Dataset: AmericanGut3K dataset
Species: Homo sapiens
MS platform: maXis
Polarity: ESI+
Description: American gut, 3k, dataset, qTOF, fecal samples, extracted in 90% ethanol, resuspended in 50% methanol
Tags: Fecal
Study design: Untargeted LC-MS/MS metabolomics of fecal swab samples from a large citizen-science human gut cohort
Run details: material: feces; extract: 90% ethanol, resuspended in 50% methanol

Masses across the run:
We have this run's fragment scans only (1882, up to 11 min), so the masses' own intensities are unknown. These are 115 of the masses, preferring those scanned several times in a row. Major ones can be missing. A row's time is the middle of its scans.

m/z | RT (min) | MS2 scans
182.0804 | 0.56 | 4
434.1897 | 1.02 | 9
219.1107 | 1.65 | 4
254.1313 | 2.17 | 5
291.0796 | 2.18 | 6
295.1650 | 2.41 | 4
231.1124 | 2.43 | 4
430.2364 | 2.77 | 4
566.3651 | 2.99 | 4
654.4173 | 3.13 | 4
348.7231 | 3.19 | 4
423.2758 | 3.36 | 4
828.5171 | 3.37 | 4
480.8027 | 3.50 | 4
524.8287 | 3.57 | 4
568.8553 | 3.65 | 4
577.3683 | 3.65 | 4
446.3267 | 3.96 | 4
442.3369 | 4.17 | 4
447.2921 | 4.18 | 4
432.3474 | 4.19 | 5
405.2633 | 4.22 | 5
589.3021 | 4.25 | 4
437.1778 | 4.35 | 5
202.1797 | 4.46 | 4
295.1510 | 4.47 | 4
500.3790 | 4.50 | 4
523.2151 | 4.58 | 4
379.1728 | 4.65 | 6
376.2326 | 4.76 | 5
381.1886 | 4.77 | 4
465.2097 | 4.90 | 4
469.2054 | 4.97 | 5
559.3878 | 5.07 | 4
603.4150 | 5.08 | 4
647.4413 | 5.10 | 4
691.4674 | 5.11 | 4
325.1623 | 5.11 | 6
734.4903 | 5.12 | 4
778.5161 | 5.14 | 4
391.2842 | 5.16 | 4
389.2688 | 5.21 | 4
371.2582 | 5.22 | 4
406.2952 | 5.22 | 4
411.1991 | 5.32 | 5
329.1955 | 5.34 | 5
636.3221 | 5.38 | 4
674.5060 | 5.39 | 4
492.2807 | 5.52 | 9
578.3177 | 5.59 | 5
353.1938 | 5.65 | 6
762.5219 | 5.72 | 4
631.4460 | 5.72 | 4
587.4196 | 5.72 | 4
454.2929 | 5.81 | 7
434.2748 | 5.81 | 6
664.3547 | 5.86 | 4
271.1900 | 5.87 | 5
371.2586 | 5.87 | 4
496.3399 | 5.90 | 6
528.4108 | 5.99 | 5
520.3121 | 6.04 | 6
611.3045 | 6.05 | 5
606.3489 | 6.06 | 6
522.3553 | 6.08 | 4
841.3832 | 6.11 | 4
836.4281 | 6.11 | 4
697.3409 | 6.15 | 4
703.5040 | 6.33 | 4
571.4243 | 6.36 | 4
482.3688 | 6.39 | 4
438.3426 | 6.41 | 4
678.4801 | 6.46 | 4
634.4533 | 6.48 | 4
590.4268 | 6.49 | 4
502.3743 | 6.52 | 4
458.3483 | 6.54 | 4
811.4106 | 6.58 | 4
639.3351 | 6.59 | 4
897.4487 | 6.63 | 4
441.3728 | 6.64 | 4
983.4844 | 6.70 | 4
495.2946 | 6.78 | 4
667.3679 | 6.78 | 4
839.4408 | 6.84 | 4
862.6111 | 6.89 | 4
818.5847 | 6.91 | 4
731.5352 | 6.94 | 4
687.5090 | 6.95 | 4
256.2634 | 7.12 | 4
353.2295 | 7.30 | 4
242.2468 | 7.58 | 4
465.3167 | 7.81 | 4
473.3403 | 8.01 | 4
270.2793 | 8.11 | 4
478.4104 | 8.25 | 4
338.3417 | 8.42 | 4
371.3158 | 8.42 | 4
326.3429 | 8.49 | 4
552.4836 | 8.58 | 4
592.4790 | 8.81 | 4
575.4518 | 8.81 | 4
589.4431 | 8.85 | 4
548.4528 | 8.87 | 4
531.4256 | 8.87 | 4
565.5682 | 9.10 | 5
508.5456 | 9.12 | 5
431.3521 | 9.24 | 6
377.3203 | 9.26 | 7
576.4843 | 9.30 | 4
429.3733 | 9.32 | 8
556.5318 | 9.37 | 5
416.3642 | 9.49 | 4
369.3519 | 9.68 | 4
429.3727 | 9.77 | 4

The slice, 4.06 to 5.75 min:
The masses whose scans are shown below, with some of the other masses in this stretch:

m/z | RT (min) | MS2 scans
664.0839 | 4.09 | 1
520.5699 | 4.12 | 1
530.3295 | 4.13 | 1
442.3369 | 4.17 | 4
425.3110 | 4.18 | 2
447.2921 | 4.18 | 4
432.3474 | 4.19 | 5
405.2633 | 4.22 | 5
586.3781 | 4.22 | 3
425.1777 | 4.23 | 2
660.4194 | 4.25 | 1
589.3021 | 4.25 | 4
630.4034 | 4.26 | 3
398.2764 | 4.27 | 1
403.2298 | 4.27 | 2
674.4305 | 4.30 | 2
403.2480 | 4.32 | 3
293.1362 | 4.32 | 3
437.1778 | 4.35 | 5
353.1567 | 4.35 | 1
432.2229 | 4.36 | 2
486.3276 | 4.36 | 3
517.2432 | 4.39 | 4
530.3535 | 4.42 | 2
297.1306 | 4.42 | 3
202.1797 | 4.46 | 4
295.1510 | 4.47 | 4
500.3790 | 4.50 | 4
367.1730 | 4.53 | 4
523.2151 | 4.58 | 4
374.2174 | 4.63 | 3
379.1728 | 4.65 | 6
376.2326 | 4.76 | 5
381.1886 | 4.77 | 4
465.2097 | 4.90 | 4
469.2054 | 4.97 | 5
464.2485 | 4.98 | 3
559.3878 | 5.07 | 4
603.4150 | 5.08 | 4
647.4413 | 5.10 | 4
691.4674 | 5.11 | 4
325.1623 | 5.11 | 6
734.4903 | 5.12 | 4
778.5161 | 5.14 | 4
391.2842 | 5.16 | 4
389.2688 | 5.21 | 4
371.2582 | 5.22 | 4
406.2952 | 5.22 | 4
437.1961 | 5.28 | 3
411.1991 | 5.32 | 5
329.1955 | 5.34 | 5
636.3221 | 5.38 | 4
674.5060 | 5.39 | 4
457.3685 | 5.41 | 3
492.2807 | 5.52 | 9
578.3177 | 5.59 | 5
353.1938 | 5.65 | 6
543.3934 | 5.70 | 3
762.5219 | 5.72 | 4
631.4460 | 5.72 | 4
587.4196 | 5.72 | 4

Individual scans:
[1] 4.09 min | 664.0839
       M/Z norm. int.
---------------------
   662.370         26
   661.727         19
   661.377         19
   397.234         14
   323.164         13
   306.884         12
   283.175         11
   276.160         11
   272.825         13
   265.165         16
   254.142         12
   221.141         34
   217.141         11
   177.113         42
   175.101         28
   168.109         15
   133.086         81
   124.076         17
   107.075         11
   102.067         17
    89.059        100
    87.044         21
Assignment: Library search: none. No confident formula. Low-mass fragments fit 124.076 C7H10NO+, 89.059 C4H9O2+, 87.044 C4H7O2+.

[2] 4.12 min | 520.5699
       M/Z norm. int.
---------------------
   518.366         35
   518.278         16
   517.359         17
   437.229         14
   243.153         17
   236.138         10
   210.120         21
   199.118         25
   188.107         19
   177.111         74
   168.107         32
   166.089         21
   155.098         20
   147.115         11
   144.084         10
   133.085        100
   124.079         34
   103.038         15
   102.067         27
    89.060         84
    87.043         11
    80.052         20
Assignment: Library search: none. No confident formula. Low-mass fragments fit 103.038 C4H7O3+, 89.060 C4H9O2+, 87.043 C4H7O2+.

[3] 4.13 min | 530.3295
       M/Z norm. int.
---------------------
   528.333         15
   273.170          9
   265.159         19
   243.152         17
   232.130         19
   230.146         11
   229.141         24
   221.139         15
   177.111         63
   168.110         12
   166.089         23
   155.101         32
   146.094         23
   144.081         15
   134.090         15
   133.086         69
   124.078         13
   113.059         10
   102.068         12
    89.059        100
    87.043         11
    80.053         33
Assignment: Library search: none. No confident formula. Low-mass fragments fit 144.081 C10H10N+, 133.086 C6H13O3+, 89.059 C4H9O2+, 87.043 C4H7O2+.

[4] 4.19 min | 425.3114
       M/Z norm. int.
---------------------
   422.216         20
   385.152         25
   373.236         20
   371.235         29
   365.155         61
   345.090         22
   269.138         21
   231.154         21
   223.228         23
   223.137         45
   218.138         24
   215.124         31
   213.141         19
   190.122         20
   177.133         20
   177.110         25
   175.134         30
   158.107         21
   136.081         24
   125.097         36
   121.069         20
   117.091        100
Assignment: Tentatively PPG (7), CC(O)COC(C)COC(C)COC(C)COC(C)COC(C)COC(C)CO or a related isomer (C21H44O8, [M+H]+).

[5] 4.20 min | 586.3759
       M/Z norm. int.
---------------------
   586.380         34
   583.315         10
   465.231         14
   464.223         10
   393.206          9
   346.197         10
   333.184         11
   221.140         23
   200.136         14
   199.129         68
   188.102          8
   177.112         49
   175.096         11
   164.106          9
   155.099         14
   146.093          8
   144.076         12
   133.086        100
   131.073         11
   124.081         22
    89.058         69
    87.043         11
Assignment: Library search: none. No confident formula. Low-mass fragments fit 144.076 C5H10N3O2+, 87.043 C4H7O2+.

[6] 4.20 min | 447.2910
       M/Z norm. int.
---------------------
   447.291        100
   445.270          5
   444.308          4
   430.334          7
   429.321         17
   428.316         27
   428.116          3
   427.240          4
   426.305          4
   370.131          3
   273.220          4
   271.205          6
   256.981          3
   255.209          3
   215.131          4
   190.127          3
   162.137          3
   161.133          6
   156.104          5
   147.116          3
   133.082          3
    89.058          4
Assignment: Comes out with scan 4, and together they fit one molecule, C21H44O8, as [M+H]+ there and [M+Na]+ here. Going by this scan only: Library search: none. No confident formula. Low-mass fragments fit 161.133 C12H17+, 147.116 C11H15+.

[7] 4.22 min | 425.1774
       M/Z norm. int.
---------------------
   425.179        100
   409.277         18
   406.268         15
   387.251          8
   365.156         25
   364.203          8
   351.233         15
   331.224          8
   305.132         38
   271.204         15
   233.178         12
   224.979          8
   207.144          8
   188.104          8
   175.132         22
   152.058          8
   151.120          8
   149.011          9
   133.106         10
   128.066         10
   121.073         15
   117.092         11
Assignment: Ion formula probably C19H30NaO9+. Another ion of the same compound would help confirm this.

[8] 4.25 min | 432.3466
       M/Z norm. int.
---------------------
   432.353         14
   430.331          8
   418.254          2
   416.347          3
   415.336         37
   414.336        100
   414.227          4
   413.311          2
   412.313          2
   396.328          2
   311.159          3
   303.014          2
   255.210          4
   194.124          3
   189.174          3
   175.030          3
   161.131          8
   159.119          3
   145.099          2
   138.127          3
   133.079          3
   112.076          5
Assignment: The ion is C27H46NO3+. A better scan would help confirm this.
Assigned peaks: 112.076 C6H10NO+ | 255.210 C19H27+ | 414.336 C27H44NO2+ loss of H2O

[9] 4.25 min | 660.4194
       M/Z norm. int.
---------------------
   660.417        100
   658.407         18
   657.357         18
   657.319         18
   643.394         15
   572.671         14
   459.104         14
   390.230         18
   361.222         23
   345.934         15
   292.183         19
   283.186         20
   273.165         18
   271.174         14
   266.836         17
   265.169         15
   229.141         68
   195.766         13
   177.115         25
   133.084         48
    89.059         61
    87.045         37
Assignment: Ion formula probably C30H62NO14+. A better scan would help confirm this.

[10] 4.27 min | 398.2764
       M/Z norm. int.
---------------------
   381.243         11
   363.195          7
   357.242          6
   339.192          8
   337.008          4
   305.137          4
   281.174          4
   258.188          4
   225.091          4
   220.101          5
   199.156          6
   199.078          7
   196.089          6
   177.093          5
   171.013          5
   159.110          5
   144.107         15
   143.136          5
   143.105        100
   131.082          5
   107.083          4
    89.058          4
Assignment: Ion formula probably C18H40NO8+. A better scan would help confirm this.
Assigned peaks: 143.105 C8H15O2+ | 281.174 C16H25O4+

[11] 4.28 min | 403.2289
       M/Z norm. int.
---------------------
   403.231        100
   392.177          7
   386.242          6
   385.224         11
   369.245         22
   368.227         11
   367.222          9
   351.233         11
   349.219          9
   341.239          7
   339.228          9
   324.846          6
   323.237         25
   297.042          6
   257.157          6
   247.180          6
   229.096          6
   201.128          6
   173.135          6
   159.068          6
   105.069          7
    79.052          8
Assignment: Ion formula probably C24H35O3S+. A better scan would help confirm this.

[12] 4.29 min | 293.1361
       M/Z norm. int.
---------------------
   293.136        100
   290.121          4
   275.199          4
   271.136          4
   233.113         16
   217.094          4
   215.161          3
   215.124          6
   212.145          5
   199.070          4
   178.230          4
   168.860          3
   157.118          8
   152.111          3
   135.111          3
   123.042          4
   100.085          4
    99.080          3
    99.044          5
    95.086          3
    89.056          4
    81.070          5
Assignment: Ion formula probably C14H22NaO5+.

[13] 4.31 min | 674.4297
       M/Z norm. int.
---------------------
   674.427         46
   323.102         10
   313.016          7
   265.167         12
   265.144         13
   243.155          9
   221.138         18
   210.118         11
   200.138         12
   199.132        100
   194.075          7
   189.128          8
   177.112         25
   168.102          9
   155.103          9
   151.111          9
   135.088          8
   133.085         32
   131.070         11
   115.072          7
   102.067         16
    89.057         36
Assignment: Ion formula probably C31H64NO14+. A better scan would help confirm this.
Assigned peaks: 131.070 C6H11O3+ | 133.085 C6H13O3+ | 151.111 C10H15O+ | 168.102 C9H14NO2+ | 199.132 C11H19O3+ | 221.138 C10H21O5+ | 265.144 C18H19NO+• | 265.167 C15H23NO3+• | 674.427 C31H64NO14+ (precursor)

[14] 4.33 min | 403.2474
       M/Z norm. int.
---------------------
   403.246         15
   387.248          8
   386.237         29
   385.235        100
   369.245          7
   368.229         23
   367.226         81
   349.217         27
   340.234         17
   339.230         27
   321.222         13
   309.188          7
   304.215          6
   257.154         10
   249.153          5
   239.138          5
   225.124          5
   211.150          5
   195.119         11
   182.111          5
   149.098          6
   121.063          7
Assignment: The ion is C24H35O5+. A better scan would help confirm this.
Assigned peaks: 257.154 C17H21O2+ | 321.222 C23H29O+ | 339.230 C23H31O2+ loss of CH2O2 + H2O | 367.226 C24H31O3+ loss of 2 H2O | 385.235 C24H33O4+ loss of H2O | 403.246 C24H35O5+ (precursor)
Ranked candidates for C24H34O5 [M+H]+: Dehydrocholic acid, CC(CCC(=O)O)C1CCC2C3C(=O)CC4CC(=O)CCC4(C)C3CC(=O)C12C, p=0.09 | CC(CCC(=O)O)C1CCC2C3CCC4=C(O)C(=O)CCC4(C)C3CC(=O)C12C, p=0.08 | CC(CCC(=O)O)C1CCC2C3CC(=O)C4CC(=O)CCC4(C)C3CC(=O)C12C, p=0.05 | not listed, p=0.78

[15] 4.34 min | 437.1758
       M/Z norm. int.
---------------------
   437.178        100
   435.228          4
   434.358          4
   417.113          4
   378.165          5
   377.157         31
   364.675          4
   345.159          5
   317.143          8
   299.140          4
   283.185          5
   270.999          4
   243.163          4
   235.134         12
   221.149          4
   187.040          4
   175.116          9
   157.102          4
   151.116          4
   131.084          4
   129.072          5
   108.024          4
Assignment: Ion formula probably C20H30NaO9+. A better scan would help confirm this.

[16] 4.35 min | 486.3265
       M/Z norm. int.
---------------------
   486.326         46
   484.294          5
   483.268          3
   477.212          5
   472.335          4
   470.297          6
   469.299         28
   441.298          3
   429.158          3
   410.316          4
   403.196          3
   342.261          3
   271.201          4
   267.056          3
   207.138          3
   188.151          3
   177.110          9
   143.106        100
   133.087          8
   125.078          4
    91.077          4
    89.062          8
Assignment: Ion formula probably C22H48NO10+. Another ion of the same compound would help confirm this.
Assigned peaks: 143.106 C8H15O2+ | 469.299 C22H45O10+ loss of NH3 | 470.297 C21H44NO10+ loss of CH4 | 486.326 C22H48NO10+ (precursor)

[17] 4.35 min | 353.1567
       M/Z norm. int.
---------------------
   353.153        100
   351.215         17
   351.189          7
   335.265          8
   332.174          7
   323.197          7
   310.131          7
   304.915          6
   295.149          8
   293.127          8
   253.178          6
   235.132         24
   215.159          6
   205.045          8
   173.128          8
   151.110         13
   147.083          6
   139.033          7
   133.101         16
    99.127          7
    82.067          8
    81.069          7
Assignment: Ion formula probably C16H26NaO7+.

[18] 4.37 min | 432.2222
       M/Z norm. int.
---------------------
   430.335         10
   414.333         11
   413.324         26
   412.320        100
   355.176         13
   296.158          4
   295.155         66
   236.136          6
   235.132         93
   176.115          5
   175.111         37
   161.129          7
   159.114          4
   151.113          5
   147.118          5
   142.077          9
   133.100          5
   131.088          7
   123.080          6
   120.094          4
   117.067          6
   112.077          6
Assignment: The ion is C20H34NO9+.
Assigned peaks: 123.080 C8H11O+ | 133.100 C10H13+ | 175.111 C12H15O+ | 235.132 C14H19O3+ | 295.155 C19H21NO2+• | 355.176 C18H27O7+ loss of C2H7NO2

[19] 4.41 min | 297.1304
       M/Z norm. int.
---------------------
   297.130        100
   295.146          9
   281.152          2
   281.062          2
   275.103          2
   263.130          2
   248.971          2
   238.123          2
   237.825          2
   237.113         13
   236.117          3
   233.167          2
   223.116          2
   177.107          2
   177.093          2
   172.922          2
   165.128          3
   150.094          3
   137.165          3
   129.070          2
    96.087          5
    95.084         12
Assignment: Ion formula probably C13H22NaO6+.

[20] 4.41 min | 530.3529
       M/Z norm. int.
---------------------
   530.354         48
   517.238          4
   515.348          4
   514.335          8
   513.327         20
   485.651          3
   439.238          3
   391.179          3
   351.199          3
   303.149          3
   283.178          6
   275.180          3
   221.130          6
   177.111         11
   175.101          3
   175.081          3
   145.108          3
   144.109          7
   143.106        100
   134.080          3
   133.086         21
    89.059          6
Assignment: Tentatively CCCCCC(=O)OCCOCCOCCOCCOCCOCCOCCOCCOCCO (C24H48O11, [M+NH4]+). Likely class: Fatty Acyls.
Assigned peaks: 89.059 C4H9O2+ | 133.086 C6H13O3+ | 143.106 C8H15O2+ | 221.130 C17H17+ | 513.327 C24H49O11+ loss of NH3 | 530.354 C24H52NO11+ (precursor)
Ranked candidates for C24H48O11 [M+NH4]+: CCCCCC(=O)OCCOCCOCCOCCOCCOCCOCCOCCOCCO, p=0.69 | not listed, p=0.31

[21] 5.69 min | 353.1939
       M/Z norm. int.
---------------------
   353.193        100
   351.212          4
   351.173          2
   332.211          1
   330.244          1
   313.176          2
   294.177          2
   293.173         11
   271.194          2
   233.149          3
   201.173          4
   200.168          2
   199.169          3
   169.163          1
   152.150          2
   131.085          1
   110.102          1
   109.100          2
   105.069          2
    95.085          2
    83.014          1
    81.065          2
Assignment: Ion formula probably C17H30NaO6+.

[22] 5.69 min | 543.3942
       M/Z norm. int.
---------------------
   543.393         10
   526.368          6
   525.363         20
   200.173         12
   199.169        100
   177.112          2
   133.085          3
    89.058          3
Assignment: Ion formula probably C26H56NO10+. The selected precursor is its M+1 isotope peak.

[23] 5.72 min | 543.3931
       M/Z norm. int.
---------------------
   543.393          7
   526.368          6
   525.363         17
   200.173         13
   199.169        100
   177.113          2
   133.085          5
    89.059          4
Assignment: Ion formula probably C26H56NO10+. The selected precursor is its M+1 isotope peak.

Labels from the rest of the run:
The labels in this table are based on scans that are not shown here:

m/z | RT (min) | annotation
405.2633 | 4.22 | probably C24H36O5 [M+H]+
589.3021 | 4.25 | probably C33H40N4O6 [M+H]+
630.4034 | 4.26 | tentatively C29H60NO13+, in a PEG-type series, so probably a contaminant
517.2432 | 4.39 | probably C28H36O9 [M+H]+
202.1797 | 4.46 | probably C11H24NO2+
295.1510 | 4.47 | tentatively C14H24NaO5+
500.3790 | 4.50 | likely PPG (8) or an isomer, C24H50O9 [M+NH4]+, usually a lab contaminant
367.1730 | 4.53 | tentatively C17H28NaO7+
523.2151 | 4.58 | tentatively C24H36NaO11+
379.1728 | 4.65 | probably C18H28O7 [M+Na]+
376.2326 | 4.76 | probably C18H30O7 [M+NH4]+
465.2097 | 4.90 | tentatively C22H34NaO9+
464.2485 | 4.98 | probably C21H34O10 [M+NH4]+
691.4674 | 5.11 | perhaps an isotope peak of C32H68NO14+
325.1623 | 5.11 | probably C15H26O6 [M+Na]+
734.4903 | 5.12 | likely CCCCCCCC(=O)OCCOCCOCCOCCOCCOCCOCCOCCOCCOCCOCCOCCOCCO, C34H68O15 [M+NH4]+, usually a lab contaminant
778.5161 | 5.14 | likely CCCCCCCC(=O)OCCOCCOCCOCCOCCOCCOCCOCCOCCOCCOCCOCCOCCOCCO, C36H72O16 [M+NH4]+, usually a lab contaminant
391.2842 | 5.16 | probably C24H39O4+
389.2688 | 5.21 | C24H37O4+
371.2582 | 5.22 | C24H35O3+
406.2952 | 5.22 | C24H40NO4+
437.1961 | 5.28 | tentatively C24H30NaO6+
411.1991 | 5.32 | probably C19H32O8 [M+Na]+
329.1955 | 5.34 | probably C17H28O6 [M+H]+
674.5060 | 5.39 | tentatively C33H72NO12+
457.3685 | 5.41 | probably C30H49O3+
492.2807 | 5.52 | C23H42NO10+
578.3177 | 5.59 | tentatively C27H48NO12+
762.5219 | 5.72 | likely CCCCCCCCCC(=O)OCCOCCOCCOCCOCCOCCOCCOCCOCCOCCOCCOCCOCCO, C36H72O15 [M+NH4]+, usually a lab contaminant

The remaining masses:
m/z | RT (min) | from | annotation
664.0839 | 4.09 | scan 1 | unknown
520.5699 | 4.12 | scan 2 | unknown
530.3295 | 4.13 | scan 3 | unknown
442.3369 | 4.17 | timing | probably [M+NH4]+ of the molecule that gives 425.3110 (tentatively PPG (7) or an isomer), usually a lab contaminant
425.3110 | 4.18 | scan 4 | tentatively PPG (7) or an isomer, C21H44O8 [M+H]+, usually a lab contaminant
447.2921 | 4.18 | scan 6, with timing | probably [M+Na]+ of the molecule that gives 425.3110 (tentatively PPG (7) or an isomer), usually a lab contaminant
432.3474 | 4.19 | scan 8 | probably C27H46NO3+
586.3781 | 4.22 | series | probably a PEG-type polymer or detergent, one of a series with steps of C2H4O
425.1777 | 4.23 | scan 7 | tentatively C19H30NaO9+
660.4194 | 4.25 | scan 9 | tentatively C30H62NO14+
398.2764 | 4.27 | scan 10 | tentatively C18H40NO8+
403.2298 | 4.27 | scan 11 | tentatively C24H35O3S+
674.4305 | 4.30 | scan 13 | tentatively C31H64NO14+, in a PEG-type series, so probably a contaminant
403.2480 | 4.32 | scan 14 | probably C24H35O5+
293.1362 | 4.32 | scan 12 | tentatively C14H22NaO5+
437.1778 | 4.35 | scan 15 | tentatively C20H30NaO9+
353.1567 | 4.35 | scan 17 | tentatively C16H26NaO7+
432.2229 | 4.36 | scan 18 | C20H34NO9+
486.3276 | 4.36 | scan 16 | tentatively C22H48NO10+, in a PEG-type series, so probably a contaminant
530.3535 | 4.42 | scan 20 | tentatively CCCCCC(=O)OCCOCCOCCOCCOCCOCCOCCOCCOCCO, C24H48O11 [M+NH4]+, usually a lab contaminant
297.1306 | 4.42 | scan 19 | tentatively C13H22NaO6+
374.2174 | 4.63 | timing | probably [M+NH4]+ of the molecule that gives 379.1728 (C18H28O7)
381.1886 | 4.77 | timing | probably [M+Na]+ of the molecule that gives 376.2326 (C18H30O7)
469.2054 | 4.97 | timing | probably [M+Na]+ of the molecule that gives 464.2485 (C21H34O10)
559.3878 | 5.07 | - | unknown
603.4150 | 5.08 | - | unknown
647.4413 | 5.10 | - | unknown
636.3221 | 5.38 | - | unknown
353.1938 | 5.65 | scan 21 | tentatively C17H30NaO6+
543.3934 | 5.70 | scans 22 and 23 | perhaps an isotope peak of C26H56NO10+, in a PEG-type series, so probably a contaminant
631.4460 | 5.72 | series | probably a PEG-type polymer or detergent, one of a series with steps of C2H4O
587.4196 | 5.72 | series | probably a PEG-type polymer or detergent, one of a series with steps of C2H4O

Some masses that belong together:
- At 4.18 min, 3 masses probably come from one molecule, tentatively PPG (7) or an isomer (C21H44O8), usually a lab contaminant: 425.3110 [M+H]+, 447.2921 [M+Na]+ and 442.3369 [M+NH4]+.
- At 4.65 min, 2 masses probably come from one molecule, C18H28O7: 379.1728 [M+Na]+ and 374.2174 [M+NH4]+.
- At 4.76 min, 2 masses probably come from one molecule, C18H30O7: 376.2326 [M+NH4]+ and 381.1886 [M+Na]+.
- At 4.98 min, 2 masses probably come from one molecule, C21H34O10: 464.2485 [M+NH4]+ and 469.2054 [M+Na]+.